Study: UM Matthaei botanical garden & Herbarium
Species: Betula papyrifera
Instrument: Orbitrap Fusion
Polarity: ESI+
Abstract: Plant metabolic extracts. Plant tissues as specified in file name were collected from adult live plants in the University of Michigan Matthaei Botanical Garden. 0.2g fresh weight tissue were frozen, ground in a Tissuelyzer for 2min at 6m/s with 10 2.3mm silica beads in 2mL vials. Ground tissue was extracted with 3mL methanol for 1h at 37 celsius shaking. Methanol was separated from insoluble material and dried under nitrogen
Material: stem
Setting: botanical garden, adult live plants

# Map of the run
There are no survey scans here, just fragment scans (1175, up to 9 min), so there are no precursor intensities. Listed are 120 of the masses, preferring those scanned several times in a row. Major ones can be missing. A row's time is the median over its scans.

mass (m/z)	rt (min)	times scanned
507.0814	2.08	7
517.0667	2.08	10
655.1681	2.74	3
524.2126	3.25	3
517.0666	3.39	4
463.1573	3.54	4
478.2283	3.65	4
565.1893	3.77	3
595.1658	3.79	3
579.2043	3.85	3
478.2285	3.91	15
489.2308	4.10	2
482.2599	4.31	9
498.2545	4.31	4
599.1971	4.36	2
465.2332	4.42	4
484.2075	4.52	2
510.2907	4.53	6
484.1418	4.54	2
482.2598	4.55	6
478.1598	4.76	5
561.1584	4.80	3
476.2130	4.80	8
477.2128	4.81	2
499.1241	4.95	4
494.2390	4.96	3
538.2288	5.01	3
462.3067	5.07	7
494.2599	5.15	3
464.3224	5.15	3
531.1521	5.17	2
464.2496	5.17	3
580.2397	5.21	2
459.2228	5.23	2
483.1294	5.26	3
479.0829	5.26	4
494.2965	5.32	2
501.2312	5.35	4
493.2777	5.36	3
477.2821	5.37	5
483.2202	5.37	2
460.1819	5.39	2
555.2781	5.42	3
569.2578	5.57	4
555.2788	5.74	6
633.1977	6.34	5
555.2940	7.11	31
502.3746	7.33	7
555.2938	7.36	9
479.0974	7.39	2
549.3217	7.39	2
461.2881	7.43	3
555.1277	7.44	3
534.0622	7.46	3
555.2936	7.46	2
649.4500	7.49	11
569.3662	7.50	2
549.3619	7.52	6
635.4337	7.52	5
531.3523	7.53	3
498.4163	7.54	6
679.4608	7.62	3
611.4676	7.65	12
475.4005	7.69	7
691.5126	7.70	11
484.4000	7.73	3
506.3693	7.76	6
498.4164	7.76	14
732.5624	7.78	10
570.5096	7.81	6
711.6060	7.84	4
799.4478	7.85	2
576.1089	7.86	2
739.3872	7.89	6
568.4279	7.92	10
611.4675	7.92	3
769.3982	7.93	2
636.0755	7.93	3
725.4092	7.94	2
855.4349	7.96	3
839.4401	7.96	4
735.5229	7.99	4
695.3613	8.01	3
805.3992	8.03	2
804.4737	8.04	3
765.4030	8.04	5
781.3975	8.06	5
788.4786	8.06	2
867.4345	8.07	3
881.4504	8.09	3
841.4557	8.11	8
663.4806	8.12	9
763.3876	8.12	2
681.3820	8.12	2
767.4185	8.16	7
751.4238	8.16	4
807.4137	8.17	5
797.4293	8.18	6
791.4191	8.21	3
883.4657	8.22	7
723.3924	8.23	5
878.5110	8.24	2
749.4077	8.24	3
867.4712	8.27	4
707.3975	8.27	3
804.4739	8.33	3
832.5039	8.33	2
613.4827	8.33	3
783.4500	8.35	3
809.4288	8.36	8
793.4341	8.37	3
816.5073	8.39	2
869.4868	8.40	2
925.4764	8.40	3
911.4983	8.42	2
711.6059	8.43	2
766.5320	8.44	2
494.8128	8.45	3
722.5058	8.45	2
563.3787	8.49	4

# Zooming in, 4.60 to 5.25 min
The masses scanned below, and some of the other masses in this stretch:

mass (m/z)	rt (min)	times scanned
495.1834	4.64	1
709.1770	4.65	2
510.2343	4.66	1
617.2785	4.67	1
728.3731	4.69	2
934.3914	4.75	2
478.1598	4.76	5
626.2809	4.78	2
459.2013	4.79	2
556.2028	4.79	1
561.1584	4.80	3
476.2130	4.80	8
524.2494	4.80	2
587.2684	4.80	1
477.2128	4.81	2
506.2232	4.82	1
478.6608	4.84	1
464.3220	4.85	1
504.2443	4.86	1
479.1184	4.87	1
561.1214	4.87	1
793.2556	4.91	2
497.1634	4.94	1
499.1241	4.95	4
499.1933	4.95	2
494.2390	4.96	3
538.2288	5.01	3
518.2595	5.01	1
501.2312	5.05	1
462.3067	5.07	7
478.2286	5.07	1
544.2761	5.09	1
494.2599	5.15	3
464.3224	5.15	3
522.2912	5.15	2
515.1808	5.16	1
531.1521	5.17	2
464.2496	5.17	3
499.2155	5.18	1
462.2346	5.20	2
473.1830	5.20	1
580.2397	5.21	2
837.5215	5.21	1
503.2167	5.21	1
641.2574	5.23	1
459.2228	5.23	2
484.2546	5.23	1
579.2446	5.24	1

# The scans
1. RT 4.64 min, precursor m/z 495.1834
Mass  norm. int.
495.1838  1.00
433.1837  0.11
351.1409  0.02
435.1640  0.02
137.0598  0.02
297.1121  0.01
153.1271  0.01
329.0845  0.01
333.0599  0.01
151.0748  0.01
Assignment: C22H32NaO11+; most likely C22H32O11 as [M+Na]+. No structure assigned. Confidence 0.96.
Assigned peaks:
- 495.1838 C22H32NaO11+ (precursor)
- 435.1640 C20H28NaO9+
- 433.1837 C21H30NaO8+
- 351.1409 C16H24NaO7+
- 333.0599 C14H14NaO8+
- 329.0845 C12H18NaO9+
- 153.1271 C10H17O+
- 151.0748 C9H11O2+
- 137.0598 C8H9O2+

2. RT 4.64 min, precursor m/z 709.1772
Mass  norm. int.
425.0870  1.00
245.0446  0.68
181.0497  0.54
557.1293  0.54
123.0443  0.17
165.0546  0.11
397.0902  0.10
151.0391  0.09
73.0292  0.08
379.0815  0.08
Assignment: C35H33O16+; most likely C35H32O16 as [M+H]+. No structure assigned. Confidence 0.95. Class: Flavonoids.
Assigned peaks:
- 557.1293 C27H25O13+
- 425.0870 C22H17O9+
- 397.0902 C21H17O8+
- 379.0815 C21H15O7+
- 245.0446 C13H9O5+
- 181.0497 C9H9O4+
- 165.0546 C9H9O3+
- 151.0391 C8H7O3+
- 123.0443 C7H7O2+
- 73.0292 C3H5O2+

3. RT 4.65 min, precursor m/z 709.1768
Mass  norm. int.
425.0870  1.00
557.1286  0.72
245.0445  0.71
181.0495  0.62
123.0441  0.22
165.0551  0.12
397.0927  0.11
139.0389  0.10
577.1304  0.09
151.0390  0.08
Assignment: C35H33O16+; most likely C35H32O16 as [M+H]+. No structure assigned. Confidence 0.95.
Assigned peaks:
- 557.1286 C27H25O13+
- 425.0870 C22H17O9+
- 397.0927 C21H17O8+
- 245.0445 C13H9O5+
- 181.0495 C9H9O4+
- 165.0551 C9H9O3+
- 151.0390 C8H7O3+
- 139.0389 C7H7O3+
- 123.0441 C7H7O2+

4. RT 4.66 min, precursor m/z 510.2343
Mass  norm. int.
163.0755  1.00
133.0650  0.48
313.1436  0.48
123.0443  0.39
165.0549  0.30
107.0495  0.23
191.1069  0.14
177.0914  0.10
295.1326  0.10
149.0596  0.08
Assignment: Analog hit: Hirsutanonol5-O-glucoside | O=C(CCc1ccc(O)c(O)c1)CC(CCc1ccc(O)c(O)c1)OC1OC(CO)C(O)C(O)C1O | [M+NH4]+ | delta -15.9949 | -O. Ion C25H36NO10+, neutral C25H32O10. The link is tentative.
Assigned peaks:
- 313.1436 C19H21O4+
- 191.1069 C12H15O2+
- 177.0914 C11H13O2+
- 165.0549 C9H9O3+
- 163.0755 C10H11O2+
- 149.0596 C9H9O2+
- 133.0650 C9H9O+
- 123.0443 C7H7O2+
- 107.0495 C7H7O+

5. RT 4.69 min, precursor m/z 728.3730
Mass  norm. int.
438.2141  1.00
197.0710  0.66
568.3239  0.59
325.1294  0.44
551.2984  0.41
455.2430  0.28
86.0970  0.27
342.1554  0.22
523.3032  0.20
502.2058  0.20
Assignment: Formula only (level 4): C40H47F2N7O4, [M+H]+.
Assigned peaks:
- 502.2058 C28H26F2N5O2+
- 438.2141 C23H28N5O4+
- 342.1554 C17H20N5O3+
- 197.0710 C12H9N2O+
- 86.0970 C5H12N+

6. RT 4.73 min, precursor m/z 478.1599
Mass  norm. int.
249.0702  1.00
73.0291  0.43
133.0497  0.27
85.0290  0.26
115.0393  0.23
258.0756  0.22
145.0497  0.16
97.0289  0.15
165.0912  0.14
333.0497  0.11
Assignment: Small ions: 115.0393 C5H7O3+, 97.0289 C5H5O2+, 85.0290 C4H5O2+, 73.0291 C3H5O2+. No confident formula. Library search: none.

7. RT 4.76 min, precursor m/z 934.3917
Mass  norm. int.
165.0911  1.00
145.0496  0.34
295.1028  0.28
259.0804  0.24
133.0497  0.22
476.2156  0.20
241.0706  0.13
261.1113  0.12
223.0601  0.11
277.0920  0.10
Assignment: Best ion formula, uncertain: C42H64NO22+. Confidence 0.59.
Assigned peaks:
- 476.2156 C21H34NO11+
- 295.1028 C11H19O9+
- 277.0920 C11H17O8+
- 261.1113 C15H17O4+
- 259.0804 C11H15O7+
- 241.0706 C11H13O6+
- 223.0601 C11H11O5+
- 165.0911 C10H13O2+
- 145.0496 C6H9O4+
- 133.0497 C5H9O4+

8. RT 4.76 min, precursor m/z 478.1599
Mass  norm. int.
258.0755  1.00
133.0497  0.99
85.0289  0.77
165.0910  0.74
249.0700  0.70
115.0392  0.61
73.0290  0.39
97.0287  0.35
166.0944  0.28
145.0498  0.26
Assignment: Small ions: 115.0392 C5H7O3+, 97.0287 C5H5O2+, 85.0289 C4H5O2+, 73.0290 C3H5O2+. No confident formula. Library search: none.

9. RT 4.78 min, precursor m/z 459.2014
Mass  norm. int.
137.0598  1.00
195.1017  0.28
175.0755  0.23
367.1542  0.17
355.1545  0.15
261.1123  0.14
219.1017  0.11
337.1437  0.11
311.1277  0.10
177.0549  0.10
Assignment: Best ion formula, uncertain: C25H31O8+. Confidence 0.86.
Assigned peaks:
- 367.1542 C22H23O5+
- 355.1545 C21H23O5+
- 337.1437 C21H21O4+
- 311.1277 C19H19O4+
- 261.1123 C15H17O4+
- 219.1017 C13H15O3+
- 195.1017 C11H15O3+
- 177.0549 C10H9O3+
- 175.0755 C11H11O2+
- 137.0598 C8H9O2+

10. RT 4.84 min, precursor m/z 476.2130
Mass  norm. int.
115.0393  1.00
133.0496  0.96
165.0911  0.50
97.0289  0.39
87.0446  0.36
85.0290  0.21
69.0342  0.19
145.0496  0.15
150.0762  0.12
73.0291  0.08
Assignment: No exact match. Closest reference: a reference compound, CC(C)=CCc1cc(OC2OC(COC3OCC(O)(CO)C3O)C(O)C(O)C2O)ccc1O ([M+NH4]+ 490.2283), shifted by -14.0157 (-CH2). Likely C21H30O11, observed as [M+NH4]+. Probably one CH2 fewer (demethylated form or lower homolog); the site is not known. Treat the relationship as a lead only.
Assigned peaks:
- 165.0911 C10H13O2+
- 150.0762 C5H12NO4+
- 145.0496 C6H9O4+
- 133.0496 C5H9O4+
- 115.0393 C5H7O3+
- 97.0289 C5H5O2+
- 87.0446 C4H7O2+
- 85.0290 C4H5O2+
- 73.0291 C3H5O2+
- 69.0342 C4H5O+

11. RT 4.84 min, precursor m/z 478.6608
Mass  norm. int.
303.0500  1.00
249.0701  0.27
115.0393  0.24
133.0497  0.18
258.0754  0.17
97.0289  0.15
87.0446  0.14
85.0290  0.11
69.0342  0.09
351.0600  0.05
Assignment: Small ions: 115.0393 C5H7O3+, 97.0289 C5H5O2+, 87.0446 C4H7O2+, 85.0290 C4H5O2+, 69.0342 C4H5O+. No confident formula. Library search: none.

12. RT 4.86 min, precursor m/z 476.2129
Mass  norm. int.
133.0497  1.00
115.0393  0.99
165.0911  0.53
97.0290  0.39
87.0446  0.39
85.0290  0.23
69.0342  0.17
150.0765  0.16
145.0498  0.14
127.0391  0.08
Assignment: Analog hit: a known compound | CC(C)=CCc1cc(OC2OC(COC3OCC(O)(CO)C3O)C(O)C(O)C2O)ccc1O | [M+NH4]+ | delta -14.0157 | -CH2. Ion C21H34NO11+, neutral C21H30O11. Most simply one CH2 fewer (demethylated form or lower homolog), position undetermined. The scaffold is a hypothesis.
Assigned peaks:
- 165.0911 C10H13O2+
- 150.0765 C5H12NO4+
- 145.0498 C6H9O4+
- 133.0497 C5H9O4+
- 127.0391 C6H7O3+
- 115.0393 C5H7O3+
- 97.0290 C5H5O2+
- 87.0446 C4H7O2+
- 85.0290 C4H5O2+
- 69.0342 C4H5O+

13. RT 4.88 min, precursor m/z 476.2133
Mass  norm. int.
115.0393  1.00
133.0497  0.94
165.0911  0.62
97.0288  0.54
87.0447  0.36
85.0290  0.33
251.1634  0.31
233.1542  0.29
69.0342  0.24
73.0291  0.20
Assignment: C21H34NO11+; most likely C21H30O11 as [M+NH4]+. No structure assigned. Confidence 0.98.
Possible structures for C21H30O11 [M+NH4]+ (probability):
- 50% 2-Methoxy-4-allylphenyl 6-O-apio-furanosyl-glucopyranoside, C=CCc1ccc(OC2OC(COC3OCC(O)(CO)C3O)C(O)C(O)C2O)c(OC)c1
- 4% Gein, C=CCc1ccc(OC2OC(COC3OCC(O)C(O)C3O)C(O)C(O)C2O)c(OC)c1
- 46% other
Assigned peaks:
- 251.1634 C15H23O3+
- 233.1542 C15H21O2+
- 165.0911 C10H13O2+
- 133.0497 C5H9O4+
- 115.0393 C5H7O3+
- 97.0288 C5H5O2+
- 87.0447 C4H7O2+
- 85.0290 C4H5O2+
- 73.0291 C3H5O2+
- 69.0342 C4H5O+

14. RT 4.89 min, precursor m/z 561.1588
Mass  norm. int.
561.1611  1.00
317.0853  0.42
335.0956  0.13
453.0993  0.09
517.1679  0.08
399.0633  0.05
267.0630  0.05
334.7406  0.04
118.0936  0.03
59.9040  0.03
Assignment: C25H30NaO13+; most likely C25H30O13 as [M+Na]+. No structure assigned. Confidence 0.97.
Possible structures for C25H30O13 [M+Na]+ (probability):
- 15% O=C(OCc1ccccc1)c1c(O)cccc1OC1OC(COC2OCC(O)C(O)C2O)C(O)C(O)C1O (in silico)
- 8% O=C(OCc1ccccc1)c1c(O)cccc1OC1OC(COC2OCC(O)(CO)C2O)C(O)C(O)C1O
- 77% other
Assigned peaks:
- 561.1611 C25H30NaO13+ (precursor)
- 517.1679 C24H30NaO11+
- 453.0993 C18H22NaO12+
- 335.0956 C11H20NaO10+
- 317.0853 C11H18NaO9+
- 267.0630 C14H12NaO4+

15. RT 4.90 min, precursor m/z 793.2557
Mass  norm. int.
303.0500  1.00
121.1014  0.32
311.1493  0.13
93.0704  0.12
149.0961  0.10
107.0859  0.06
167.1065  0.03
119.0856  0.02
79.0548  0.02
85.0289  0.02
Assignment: The ion is C37H45O19+. Confidence 0.99.
Assigned peaks:
- 311.1493 C16H23O6+
- 303.0500 C15H11O7+
- 149.0961 C10H13O+
- 121.1014 C9H13+
- 107.0859 C8H11+
- 93.0704 C7H9+

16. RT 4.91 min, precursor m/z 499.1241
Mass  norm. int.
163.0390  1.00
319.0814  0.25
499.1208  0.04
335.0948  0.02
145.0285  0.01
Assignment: [M+H-H2O]+ of C25H24O12: Isochlorogenic acid A, O=C(C=Cc1ccc(O)c(O)c1)OC1CC(O)(C(=O)O)CC(OC(=O)C=Cc2ccc(O)c(O)c2)C1O, or an isomer much like it. Confidence 0.93.
Possible structures (probability):
- 40% Isochlorogenic acid A, O=C(C=Cc1ccc(O)c(O)c1)OC1CC(O)(C(=O)O)CC(OC(=O)C=Cc2ccc(O)c(O)c2)C1O as [M+H-H2O]+
- 6% 3,4-di-O-caffeoylquinic acid, O=C(C=Cc1ccc(O)c(O)c1)OC1CC(O)(C(=O)O)CC(O)C1OC(=O)C=Cc1ccc(O)c(O)c1 as [M+H-H2O]+
- 6% Cynarin, O=C(C=Cc1ccc(O)c(O)c1)OC1CC(OC(=O)C=Cc2ccc(O)c(O)c2)(C(=O)O)CC(O)C1O as [M+H-H2O]+
- 5% 3,4-Dicaffeoyl-1,5-quinolactone, O=C(C=Cc1ccc(O)c(O)c1)OC1CC2(O)CC(OC2=O)C1OC(=O)C=Cc1ccc(O)c(O)c1 as [M+H]+
- 43% other
Assigned peaks:
- 499.1208 C25H23O11+ (precursor)
- 319.0814 C16H15O7+
- 163.0390 C9H7O3+

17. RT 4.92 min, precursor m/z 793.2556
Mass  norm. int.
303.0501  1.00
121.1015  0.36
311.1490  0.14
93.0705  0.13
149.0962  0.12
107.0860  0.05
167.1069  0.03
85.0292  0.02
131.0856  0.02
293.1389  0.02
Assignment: The ion is C37H45O19+. Confidence 0.99. Class: Flavonoids.
Assigned peaks:
- 311.1490 C16H23O6+
- 303.0501 C15H11O7+
- 149.0962 C10H13O+
- 121.1015 C9H13+
- 107.0860 C8H11+
- 93.0705 C7H9+

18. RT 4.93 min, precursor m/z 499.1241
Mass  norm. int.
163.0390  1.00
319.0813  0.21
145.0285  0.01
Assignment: [M+H-H2O]+ of C25H24O12: Isochlorogenic acid A, O=C(C=Cc1ccc(O)c(O)c1)OC1CC(O)(C(=O)O)CC(OC(=O)C=Cc2ccc(O)c(O)c2)C1O, or an isomer much like it. Confidence 0.93.
Possible structures (probability):
- 40% Isochlorogenic acid A, O=C(C=Cc1ccc(O)c(O)c1)OC1CC(O)(C(=O)O)CC(OC(=O)C=Cc2ccc(O)c(O)c2)C1O as [M+H-H2O]+
- 6% 3,4-di-O-caffeoylquinic acid, O=C(C=Cc1ccc(O)c(O)c1)OC1CC(O)(C(=O)O)CC(O)C1OC(=O)C=Cc1ccc(O)c(O)c1 as [M+H-H2O]+
- 6% Cynarin, O=C(C=Cc1ccc(O)c(O)c1)OC1CC(OC(=O)C=Cc2ccc(O)c(O)c2)(C(=O)O)CC(O)C1O as [M+H-H2O]+
- 5% 3,4-Dicaffeoyl-1,5-quinolactone, O=C(C=Cc1ccc(O)c(O)c1)OC1CC2(O)CC(OC2=O)C1OC(=O)C=Cc1ccc(O)c(O)c1 as [M+H]+
- 43% other
Assigned peaks:
- 319.0813 C16H15O7+
- 163.0390 C9H7O3+

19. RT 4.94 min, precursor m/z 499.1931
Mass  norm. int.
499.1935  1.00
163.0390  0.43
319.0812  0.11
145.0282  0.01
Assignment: Likely O=C(CCc1ccc(O)cc1)CC(CCc1ccc(O)cc1)OC1OC(CO)C(O)C(O)C1O or a close isomer (C25H32O9, [M+Na]+). Confidence 0.74. Class: Diarylheptanoids. This ion alone may not settle the call.
Assigned peaks:
- 499.1935 C25H32NaO9+ (precursor)
- 319.0812 C16H15O7+
- 163.0390 C9H7O3+

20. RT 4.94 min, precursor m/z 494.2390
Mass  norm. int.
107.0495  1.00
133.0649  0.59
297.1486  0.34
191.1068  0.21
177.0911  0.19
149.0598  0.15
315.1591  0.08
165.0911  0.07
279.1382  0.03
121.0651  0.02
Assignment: Appears at about the same time as scan 19, and together they fit one molecule, C25H32O9, as [M+Na]+ there and [M+NH4]+ here. Going by this scan only: C25H32O9, seen as [M+NH4]+. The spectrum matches 1,7-bis(4-hydroxyphenyl)-5-[(2R,3R,4S,5S,6R)-3,4,5-trihydroxy-6-(hydroxymethyl)oxan-2-yl]oxyheptan-3-one, O=C(CCc1ccc(O)cc1)CC(CCc1ccc(O)cc1)OC1OC(CO)C(O)C(O)C1O (MSI level 2). Regioisomers cannot be ruled out by MS2.
Assigned peaks:
- 315.1591 C19H23O4+
- 297.1486 C19H21O3+
- 191.1068 C12H15O2+
- 177.0911 C11H13O2+
- 165.0911 C10H13O2+
- 149.0598 C9H9O2+
- 133.0649 C9H9O+
- 121.0651 C8H9O+
- 107.0495 C7H7O+

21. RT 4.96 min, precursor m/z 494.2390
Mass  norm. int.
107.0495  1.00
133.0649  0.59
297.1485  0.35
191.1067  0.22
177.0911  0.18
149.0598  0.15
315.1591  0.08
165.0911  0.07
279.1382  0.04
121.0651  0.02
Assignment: Appears at about the same time as scan 19, and together they fit one molecule, C25H32O9, as [M+Na]+ there and [M+NH4]+ here. From this scan alone: Level 2: 1,7-bis(4-hydroxyphenyl)-5-[(2R,3R,4S,5S,6R)-3,4,5-trihydroxy-6-(hydroxymethyl)oxan-2-yl]oxyheptan-3-one | C25H32O9 | [M+NH4]+ | O=C(CCc1ccc(O)cc1)CC(CCc1ccc(O)cc1)OC1OC(CO)C(O)C(O)C1O No standard was run, so an isomer is possible.
Assigned peaks:
- 315.1591 C19H23O4+
- 297.1485 C19H21O3+
- 191.1067 C12H15O2+
- 177.0911 C11H13O2+
- 165.0911 C10H13O2+
- 149.0598 C9H9O2+
- 133.0649 C9H9O+
- 121.0651 C8H9O+
- 107.0495 C7H7O+

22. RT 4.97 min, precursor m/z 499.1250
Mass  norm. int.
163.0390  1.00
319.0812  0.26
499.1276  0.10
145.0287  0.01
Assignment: [M+H-H2O]+ of C25H24O12: Isochlorogenic acid A, O=C(C=Cc1ccc(O)c(O)c1)OC1CC(O)(C(=O)O)CC(OC(=O)C=Cc2ccc(O)c(O)c2)C1O, or an isomer much like it. Confidence 0.93.
Possible structures (probability):
- 40% Isochlorogenic acid A, O=C(C=Cc1ccc(O)c(O)c1)OC1CC(O)(C(=O)O)CC(OC(=O)C=Cc2ccc(O)c(O)c2)C1O as [M+H-H2O]+
- 6% 3,4-di-O-caffeoylquinic acid, O=C(C=Cc1ccc(O)c(O)c1)OC1CC(O)(C(=O)O)CC(O)C1OC(=O)C=Cc1ccc(O)c(O)c1 as [M+H-H2O]+
- 6% Cynarin, O=C(C=Cc1ccc(O)c(O)c1)OC1CC(OC(=O)C=Cc2ccc(O)c(O)c2)(C(=O)O)CC(O)C1O as [M+H-H2O]+
- 5% 3,4-Dicaffeoyl-1,5-quinolactone, O=C(C=Cc1ccc(O)c(O)c1)OC1CC2(O)CC(OC2=O)C1OC(=O)C=Cc1ccc(O)c(O)c1 as [M+H]+
- 43% other
Assigned peaks:
- 499.1276 C25H23O11+ (precursor)
- 319.0812 C16H15O7+
- 163.0390 C9H7O3+

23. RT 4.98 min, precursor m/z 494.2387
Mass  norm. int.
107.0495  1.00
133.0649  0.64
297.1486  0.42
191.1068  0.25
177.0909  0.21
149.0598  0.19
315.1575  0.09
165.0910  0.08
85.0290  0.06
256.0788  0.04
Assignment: Appears at about the same time as scan 19, and together they fit one molecule, C25H32O9, as [M+Na]+ there and [M+NH4]+ here. Without that clue: 1,7-bis(4-hydroxyphenyl)-5-[(2R,3R,4S,5S,6R)-3,4,5-trihydroxy-6-(hydroxymethyl)oxan-2-yl]oxyheptan-3-one, C25H32O9, [M+NH4]+, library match (level 2). SMILES O=C(CCc1ccc(O)cc1)CC(CCc1ccc(O)cc1)OC1OC(CO)C(O)C(O)C1O A positional isomer or stereoisomer could give the same spectrum.
Assigned peaks:
- 297.1486 C19H21O3+
- 191.1068 C12H15O2+
- 177.0909 C11H13O2+
- 165.0910 C10H13O2+
- 149.0598 C9H9O2+
- 133.0649 C9H9O+
- 107.0495 C7H7O+
- 85.0290 C4H5O2+

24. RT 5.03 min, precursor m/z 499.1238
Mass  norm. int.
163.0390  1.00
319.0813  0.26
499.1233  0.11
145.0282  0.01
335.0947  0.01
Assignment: [M+H-H2O]+ of C25H24O12: Isochlorogenic acid A, O=C(C=Cc1ccc(O)c(O)c1)OC1CC(O)(C(=O)O)CC(OC(=O)C=Cc2ccc(O)c(O)c2)C1O, or an isomer much like it. Confidence 0.93.
Possible structures (probability):
- 40% Isochlorogenic acid A, O=C(C=Cc1ccc(O)c(O)c1)OC1CC(O)(C(=O)O)CC(OC(=O)C=Cc2ccc(O)c(O)c2)C1O as [M+H-H2O]+
- 6% 3,4-di-O-caffeoylquinic acid, O=C(C=Cc1ccc(O)c(O)c1)OC1CC(O)(C(=O)O)CC(O)C1OC(=O)C=Cc1ccc(O)c(O)c1 as [M+H-H2O]+
- 6% Cynarin, O=C(C=Cc1ccc(O)c(O)c1)OC1CC(OC(=O)C=Cc2ccc(O)c(O)c2)(C(=O)O)CC(O)C1O as [M+H-H2O]+
- 5% 3,4-Dicaffeoyl-1,5-quinolactone, O=C(C=Cc1ccc(O)c(O)c1)OC1CC2(O)CC(OC2=O)C1OC(=O)C=Cc1ccc(O)c(O)c1 as [M+H]+
- 43% other
Assigned peaks:
- 499.1233 C25H23O11+ (precursor)
- 319.0813 C16H15O7+
- 163.0390 C9H7O3+

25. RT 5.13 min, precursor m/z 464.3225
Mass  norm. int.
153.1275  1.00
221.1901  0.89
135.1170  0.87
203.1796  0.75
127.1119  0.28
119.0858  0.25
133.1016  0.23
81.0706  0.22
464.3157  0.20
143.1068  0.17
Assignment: C23H46NO8+; most likely C23H42O8 as [M+NH4]+. No structure assigned. Confidence 0.96.
Assigned peaks:
- 221.1901 C15H25O+
- 203.1796 C15H23+
- 153.1275 C10H17O+
- 143.1068 C8H15O2+
- 135.1170 C10H15+
- 133.1016 C10H13+
- 127.1119 C8H15O+
- 119.0858 C9H11+
- 81.0706 C6H9+

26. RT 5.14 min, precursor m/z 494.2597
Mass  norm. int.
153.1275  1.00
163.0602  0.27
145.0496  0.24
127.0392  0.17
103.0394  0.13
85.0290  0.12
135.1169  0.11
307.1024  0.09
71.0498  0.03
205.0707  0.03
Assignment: C22H40NO11+; most likely C22H36O11 as [M+NH4]+. No structure assigned. Confidence 0.99.
Assigned peaks:
- 307.1024 C12H19O9+
- 163.0602 C6H11O5+
- 153.1275 C10H17O+
- 145.0496 C6H9O4+
- 135.1169 C10H15+
- 127.0392 C6H7O3+
- 103.0394 C4H7O3+
- 85.0290 C4H5O2+

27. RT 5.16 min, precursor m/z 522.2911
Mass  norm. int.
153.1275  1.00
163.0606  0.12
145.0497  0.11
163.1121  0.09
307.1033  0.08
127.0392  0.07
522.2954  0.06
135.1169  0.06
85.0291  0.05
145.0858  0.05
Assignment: C24H44NO11+; most likely C24H40O11 as [M+NH4]+. No structure assigned. Confidence 0.92.
Assigned peaks:
- 522.2954 C24H44NO11+ (precursor)
- 307.1033 C12H19O9+
- 163.1121 C11H15O+
- 163.0606 C6H11O5+
- 153.1275 C10H17O+
- 145.0858 C7H13O3+
- 145.0497 C6H9O4+
- 135.1169 C10H15+
- 127.0392 C6H7O3+
- 85.0291 C4H5O2+

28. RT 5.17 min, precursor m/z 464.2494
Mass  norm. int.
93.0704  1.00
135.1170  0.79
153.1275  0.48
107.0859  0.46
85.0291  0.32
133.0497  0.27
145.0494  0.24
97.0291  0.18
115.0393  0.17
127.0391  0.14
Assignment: [M+NH4]+ of C21H34O10: CC1(C)C2CC=C(COC3OC(COC4OCC(O)(CO)C4O)C(O)C(O)C3O)C1C2, or an isomer much like it. Confidence 0.94.
Possible structures for C21H34O10 [M+NH4]+ (probability):
- 9% CC1(C)C2CC=C(COC3OC(COC4OC(CO)C(O)C4O)C(O)C(O)C3O)C1C2
- 9% CC1(C)C2CC=C(COC3OC(COC4OCC(O)(CO)C4O)C(O)C(O)C3O)C1C2
- 8% CC1(C)C2C=C(COC3OC(COC4OCC(O)(CO)C4O)C(O)C(O)C3O)CC1C2
- 5% CC1(C)C2CC=C(COC3OC(COC4OCC(O)C(O)C4O)C(O)C(O)C3O)C1C2
- 69% other
Assigned peaks:
- 153.1275 C10H17O+
- 145.0494 C6H9O4+
- 135.1170 C10H15+
- 133.0497 C5H9O4+
- 127.0391 C6H7O3+
- 115.0393 C5H7O3+
- 107.0859 C8H11+
- 97.0291 C5H5O2+
- 93.0704 C7H9+
- 85.0291 C4H5O2+

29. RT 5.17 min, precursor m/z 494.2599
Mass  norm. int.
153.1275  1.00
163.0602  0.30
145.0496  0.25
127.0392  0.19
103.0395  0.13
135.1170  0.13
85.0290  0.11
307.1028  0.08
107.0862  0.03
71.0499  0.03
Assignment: C22H40NO11+; most likely C22H36O11 as [M+NH4]+. No structure assigned. Confidence 0.99.
Assigned peaks:
- 307.1028 C12H19O9+
- 163.0602 C6H11O5+
- 153.1275 C10H17O+
- 145.0496 C6H9O4+
- 135.1170 C10H15+
- 127.0392 C6H7O3+
- 103.0395 C4H7O3+
- 85.0290 C4H5O2+

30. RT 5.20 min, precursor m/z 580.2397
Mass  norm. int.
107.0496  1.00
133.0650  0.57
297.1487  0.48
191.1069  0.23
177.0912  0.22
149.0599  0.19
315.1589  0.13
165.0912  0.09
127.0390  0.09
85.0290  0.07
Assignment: C28H38NO12+; most likely C28H34O12 as [M+NH4]+. No structure assigned. Confidence 0.99.
Possible structures for C28H34O12 [M+NH4]+ (probability):
- 20% O=C(O)CC(=O)OCC1OC(OC(CCc2ccc(O)cc2)CC(=O)CCc2ccc(O)cc2)C(O)C(O)C1O (in silico)
- 80% other
Assigned peaks:
- 315.1589 C19H23O4+
- 297.1487 C19H21O3+
- 191.1069 C12H15O2+
- 177.0912 C11H13O2+
- 165.0912 C10H13O2+
- 149.0599 C9H9O2+
- 133.0650 C9H9O+
- 127.0390 C6H7O3+
- 107.0496 C7H7O+
- 85.0290 C4H5O2+

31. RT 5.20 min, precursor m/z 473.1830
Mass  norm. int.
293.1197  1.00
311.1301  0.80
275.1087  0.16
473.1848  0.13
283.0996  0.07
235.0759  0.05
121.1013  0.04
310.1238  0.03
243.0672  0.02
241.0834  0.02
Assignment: Best ion formula, uncertain: C26H25N4O5+. This scan alone may not settle the call. Confidence 0.75.
Assigned peaks:
- 473.1848 C26H25N4O5+ (precursor)
- 311.1301 C20H15N4+
- 293.1197 C22H15N+•
- 235.0759 C16H11O2+

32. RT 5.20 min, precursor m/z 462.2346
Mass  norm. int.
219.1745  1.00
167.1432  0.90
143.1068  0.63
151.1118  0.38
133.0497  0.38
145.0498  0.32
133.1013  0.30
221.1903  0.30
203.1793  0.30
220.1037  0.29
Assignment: C21H36NO10+; most likely C21H32O10 as [M+NH4]+. No structure assigned. Confidence 0.96.
Possible structures for C21H32O10 [M+NH4]+ (probability):
- 8% Cc1ccc(C(C)C)c(OC2OC(COC3OCC(O)C(O)C3O)C(O)C(O)C2O)c1 (in silico)
- 3% Cc1ccc(C(C)C)cc1OC1OC(COC2OCC(O)C(O)C2O)C(O)C(O)C1O (in silico)
- 89% other
Assigned peaks:
- 221.1903 C15H25O+
- 219.1745 C15H23O+
- 203.1793 C15H23+
- 167.1432 C11H19O+
- 151.1118 C10H15O+
- 145.0498 C6H9O4+
- 143.1068 C8H15O2+
- 133.1013 C10H13+
- 133.0497 C5H9O4+

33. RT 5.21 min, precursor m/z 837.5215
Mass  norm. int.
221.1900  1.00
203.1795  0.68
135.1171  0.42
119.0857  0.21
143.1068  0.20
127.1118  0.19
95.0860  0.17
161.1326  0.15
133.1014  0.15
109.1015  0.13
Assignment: C42H77O16+; most likely C21H38O8 as [2M+H]+. No structure assigned. This ion alone may not settle the call. Confidence 0.72.
Assigned peaks:
- 221.1900 C15H25O+
- 203.1795 C15H23+
- 161.1326 C12H17+
- 143.1068 C8H15O2+
- 135.1171 C10H15+
- 133.1014 C10H13+
- 127.1118 C8H15O+
- 119.0857 C9H11+
- 109.1015 C8H13+
- 95.0860 C7H11+

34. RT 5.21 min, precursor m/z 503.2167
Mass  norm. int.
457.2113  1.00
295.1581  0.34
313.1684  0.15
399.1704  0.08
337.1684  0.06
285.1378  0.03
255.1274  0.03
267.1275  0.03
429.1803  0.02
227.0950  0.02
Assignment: Mass differences fit CH2O2 to 457.2113. Tentative formulas, best first: C21H35N4O8S+, score 0.17. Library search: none.

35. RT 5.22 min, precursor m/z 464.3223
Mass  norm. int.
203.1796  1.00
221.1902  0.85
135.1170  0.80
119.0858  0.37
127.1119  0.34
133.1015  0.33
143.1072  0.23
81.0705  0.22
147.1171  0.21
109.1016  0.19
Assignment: C23H46NO8+; most likely C23H42O8 as [M+NH4]+. No structure assigned. Confidence 0.97.
Assigned peaks:
- 221.1902 C15H25O+
- 203.1796 C15H23+
- 147.1171 C11H15+
- 143.1072 C8H15O2+
- 135.1170 C10H15+
- 133.1015 C10H13+
- 127.1119 C8H15O+
- 119.0858 C9H11+
- 109.1016 C8H13+
- 81.0705 C6H9+

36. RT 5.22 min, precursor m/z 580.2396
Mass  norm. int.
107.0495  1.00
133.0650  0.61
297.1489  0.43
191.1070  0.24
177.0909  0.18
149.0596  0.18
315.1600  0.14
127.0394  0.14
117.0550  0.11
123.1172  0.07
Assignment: C28H38NO12+; most likely C28H34O12 as [M+NH4]+. No structure assigned. Confidence 0.98.
Possible structures for C28H34O12 [M+NH4]+ (probability):
- 20% O=C(O)CC(=O)OCC1OC(OC(CCc2ccc(O)cc2)CC(=O)CCc2ccc(O)cc2)C(O)C(O)C1O (in silico)
- 80% other
Assigned peaks:
- 315.1600 C19H23O4+
- 297.1489 C19H21O3+
- 191.1070 C12H15O2+
- 177.0909 C11H13O2+
- 149.0596 C9H9O2+
- 133.0650 C9H9O+
- 127.0394 C6H7O3+
- 123.1172 C9H15+
- 117.0550 C5H9O3+
- 107.0495 C7H7O+

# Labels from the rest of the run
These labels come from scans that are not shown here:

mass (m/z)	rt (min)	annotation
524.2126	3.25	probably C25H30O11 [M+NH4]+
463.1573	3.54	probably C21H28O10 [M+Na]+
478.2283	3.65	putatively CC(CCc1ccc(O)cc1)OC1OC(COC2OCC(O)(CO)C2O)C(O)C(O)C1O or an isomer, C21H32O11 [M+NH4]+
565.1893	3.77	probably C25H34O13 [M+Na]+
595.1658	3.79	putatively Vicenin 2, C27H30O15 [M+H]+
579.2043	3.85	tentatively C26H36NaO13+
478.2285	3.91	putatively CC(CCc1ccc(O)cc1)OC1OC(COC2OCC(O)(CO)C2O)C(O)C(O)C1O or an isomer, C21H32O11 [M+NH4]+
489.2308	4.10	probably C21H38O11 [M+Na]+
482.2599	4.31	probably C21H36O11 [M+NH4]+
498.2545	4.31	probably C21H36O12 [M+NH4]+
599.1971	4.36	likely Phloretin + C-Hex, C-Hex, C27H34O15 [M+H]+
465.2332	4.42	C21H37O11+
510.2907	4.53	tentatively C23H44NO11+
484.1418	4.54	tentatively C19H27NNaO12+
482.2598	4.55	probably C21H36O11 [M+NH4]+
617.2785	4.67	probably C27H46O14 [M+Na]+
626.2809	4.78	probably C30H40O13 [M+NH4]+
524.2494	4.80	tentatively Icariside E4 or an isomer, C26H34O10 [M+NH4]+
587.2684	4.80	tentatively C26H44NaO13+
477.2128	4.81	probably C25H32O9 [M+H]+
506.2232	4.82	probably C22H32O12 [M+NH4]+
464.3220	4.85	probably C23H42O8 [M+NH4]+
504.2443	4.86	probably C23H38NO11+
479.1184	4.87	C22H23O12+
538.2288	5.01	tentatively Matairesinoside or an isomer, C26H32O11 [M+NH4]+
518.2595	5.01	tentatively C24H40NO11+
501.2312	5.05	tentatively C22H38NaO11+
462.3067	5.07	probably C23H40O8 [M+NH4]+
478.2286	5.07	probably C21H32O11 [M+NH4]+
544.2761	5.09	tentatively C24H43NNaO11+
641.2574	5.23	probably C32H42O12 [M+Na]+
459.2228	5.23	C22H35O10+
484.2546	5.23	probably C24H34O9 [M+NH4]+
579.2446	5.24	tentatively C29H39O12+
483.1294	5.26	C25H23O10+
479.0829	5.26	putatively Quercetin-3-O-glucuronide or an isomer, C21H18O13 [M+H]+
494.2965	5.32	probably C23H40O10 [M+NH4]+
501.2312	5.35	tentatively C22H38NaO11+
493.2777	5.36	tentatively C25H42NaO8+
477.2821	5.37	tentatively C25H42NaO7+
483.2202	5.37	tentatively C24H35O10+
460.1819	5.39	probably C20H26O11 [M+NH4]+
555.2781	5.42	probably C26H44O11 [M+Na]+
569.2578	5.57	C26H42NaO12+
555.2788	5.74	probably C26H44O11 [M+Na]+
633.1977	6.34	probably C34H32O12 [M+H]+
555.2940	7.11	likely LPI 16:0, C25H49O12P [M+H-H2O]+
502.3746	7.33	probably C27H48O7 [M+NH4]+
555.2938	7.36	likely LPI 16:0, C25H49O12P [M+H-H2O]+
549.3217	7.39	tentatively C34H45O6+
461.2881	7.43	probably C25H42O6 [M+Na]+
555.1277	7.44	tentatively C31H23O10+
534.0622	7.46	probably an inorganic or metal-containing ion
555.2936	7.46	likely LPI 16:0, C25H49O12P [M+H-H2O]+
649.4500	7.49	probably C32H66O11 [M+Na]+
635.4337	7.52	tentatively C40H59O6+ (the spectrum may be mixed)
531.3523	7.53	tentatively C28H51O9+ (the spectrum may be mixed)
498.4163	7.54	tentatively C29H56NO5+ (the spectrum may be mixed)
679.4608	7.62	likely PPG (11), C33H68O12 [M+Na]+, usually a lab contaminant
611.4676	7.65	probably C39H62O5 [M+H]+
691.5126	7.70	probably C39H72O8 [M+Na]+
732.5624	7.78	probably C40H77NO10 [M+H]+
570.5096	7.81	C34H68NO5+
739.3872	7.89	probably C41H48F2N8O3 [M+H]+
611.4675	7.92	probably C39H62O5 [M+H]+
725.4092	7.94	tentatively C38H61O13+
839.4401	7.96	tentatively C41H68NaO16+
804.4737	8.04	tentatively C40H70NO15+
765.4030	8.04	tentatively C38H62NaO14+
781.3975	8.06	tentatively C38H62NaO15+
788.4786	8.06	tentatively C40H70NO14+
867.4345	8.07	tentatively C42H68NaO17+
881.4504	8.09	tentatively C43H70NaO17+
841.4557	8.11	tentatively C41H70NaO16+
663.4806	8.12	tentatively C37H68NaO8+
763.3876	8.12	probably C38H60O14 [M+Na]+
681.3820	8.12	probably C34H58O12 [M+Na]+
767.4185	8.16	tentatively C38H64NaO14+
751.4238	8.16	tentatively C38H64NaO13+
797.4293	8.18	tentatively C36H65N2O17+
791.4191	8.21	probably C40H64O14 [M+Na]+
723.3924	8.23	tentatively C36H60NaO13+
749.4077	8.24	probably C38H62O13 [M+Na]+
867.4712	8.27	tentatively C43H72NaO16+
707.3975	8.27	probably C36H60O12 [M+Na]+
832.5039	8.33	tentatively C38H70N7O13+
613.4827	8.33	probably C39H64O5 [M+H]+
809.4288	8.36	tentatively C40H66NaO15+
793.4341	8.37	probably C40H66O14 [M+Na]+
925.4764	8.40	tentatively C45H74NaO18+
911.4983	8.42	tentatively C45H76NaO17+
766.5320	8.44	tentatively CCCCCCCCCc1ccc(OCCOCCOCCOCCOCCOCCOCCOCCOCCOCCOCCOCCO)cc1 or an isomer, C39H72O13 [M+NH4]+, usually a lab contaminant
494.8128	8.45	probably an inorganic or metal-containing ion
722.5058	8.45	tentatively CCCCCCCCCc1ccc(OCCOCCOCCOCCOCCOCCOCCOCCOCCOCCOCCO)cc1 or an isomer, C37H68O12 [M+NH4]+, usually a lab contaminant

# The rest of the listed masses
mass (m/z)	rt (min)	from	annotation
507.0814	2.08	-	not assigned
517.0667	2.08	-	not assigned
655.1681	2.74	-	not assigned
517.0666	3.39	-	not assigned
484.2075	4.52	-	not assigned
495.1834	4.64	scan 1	probably C22H32O11 [M+Na]+
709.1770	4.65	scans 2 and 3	probably C35H32O16 [M+H]+
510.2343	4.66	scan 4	probably C25H32O10 [M+NH4]+
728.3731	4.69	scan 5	probably C40H47F2N7O4 [M+H]+
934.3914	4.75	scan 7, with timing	probably [2M+NH4]+ of the molecule that gives 476.2130 (C21H30O11)
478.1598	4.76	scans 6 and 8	not assigned
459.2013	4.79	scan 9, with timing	probably [M+H-H2O]+ of the molecule that gives 477.2128 (C25H32O9)
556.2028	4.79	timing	probably [M+NH4]+ of the molecule that gives 561.1584 (C25H30O13)
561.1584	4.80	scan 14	probably C25H30O13 [M+Na]+
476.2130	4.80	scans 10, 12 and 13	probably C21H30O11 [M+NH4]+
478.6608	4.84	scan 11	not assigned
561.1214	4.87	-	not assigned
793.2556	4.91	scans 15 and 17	C37H45O19+
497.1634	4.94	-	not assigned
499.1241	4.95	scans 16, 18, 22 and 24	Isochlorogenic acid A or an isomer, C25H24O12 [M+H-H2O]+
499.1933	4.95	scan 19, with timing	likely O=C(CCc1ccc(O)cc1)CC(CCc1ccc(O)cc1)OC1OC(CO)C(O)C(O)C1O or an isomer, C25H32O9 [M+Na]+, though it may just be [M+Na]+ of the molecule that gives 494.2390 (C25H32O9)
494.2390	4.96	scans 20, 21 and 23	putatively 1,7-bis(4-hydroxyphenyl)-5-[(2R,3R,4S,5S,6R)-3,4,5-trihydroxy-6-(hydroxymethyl)oxan-2-yl]oxyheptan-3-one or an isomer, C25H32O9 [M+NH4]+
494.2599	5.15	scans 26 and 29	probably C22H36O11 [M+NH4]+
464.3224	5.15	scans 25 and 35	probably C23H42O8 [M+NH4]+
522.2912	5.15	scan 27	probably C24H40O11 [M+NH4]+
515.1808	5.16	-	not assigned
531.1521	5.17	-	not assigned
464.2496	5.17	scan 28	CC1(C)C2CC=C(COC3OC(COC4OCC(O)(CO)C4O)C(O)C(O)C3O)C1C2 or an isomer, C21H34O10 [M+NH4]+
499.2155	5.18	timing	probably [M+Na]+ of the molecule that gives 494.2599 (C22H36O11)
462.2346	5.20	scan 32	probably C21H32O10 [M+NH4]+
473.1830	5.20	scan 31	tentatively C26H25N4O5+
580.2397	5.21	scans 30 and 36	probably C28H34O12 [M+NH4]+
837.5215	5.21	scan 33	probably C21H38O8 [2M+H]+
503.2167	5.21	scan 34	not assigned
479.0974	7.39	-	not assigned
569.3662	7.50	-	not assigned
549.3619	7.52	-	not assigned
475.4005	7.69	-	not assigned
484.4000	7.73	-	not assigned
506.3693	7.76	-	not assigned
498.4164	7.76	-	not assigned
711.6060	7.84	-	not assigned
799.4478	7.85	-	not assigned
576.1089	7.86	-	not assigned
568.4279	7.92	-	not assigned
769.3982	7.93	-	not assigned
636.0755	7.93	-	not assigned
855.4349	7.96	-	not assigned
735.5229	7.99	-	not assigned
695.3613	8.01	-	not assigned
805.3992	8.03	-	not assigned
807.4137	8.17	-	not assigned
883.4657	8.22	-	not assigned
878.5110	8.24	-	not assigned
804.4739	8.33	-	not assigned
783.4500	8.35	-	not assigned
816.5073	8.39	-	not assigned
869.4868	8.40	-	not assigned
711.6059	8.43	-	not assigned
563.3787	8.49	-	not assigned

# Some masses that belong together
- At 4.80 min, 2 masses probably come from one molecule, C25H30O13: 561.1584 [M+Na]+ and 556.2028 [M+NH4]+.
- At 4.80 min, 2 masses probably come from one molecule, C21H30O11: 476.2130 [M+NH4]+ and 934.3914 [2M+NH4]+.
- At 4.81 min, 2 masses probably come from one molecule, C25H32O9: 477.2128 [M+H]+ and 459.2013 [M+H-H2O]+.
- At 5.15 min, 2 masses probably come from one molecule, C22H36O11: 494.2599 [M+NH4]+ and 499.2155 [M+Na]+.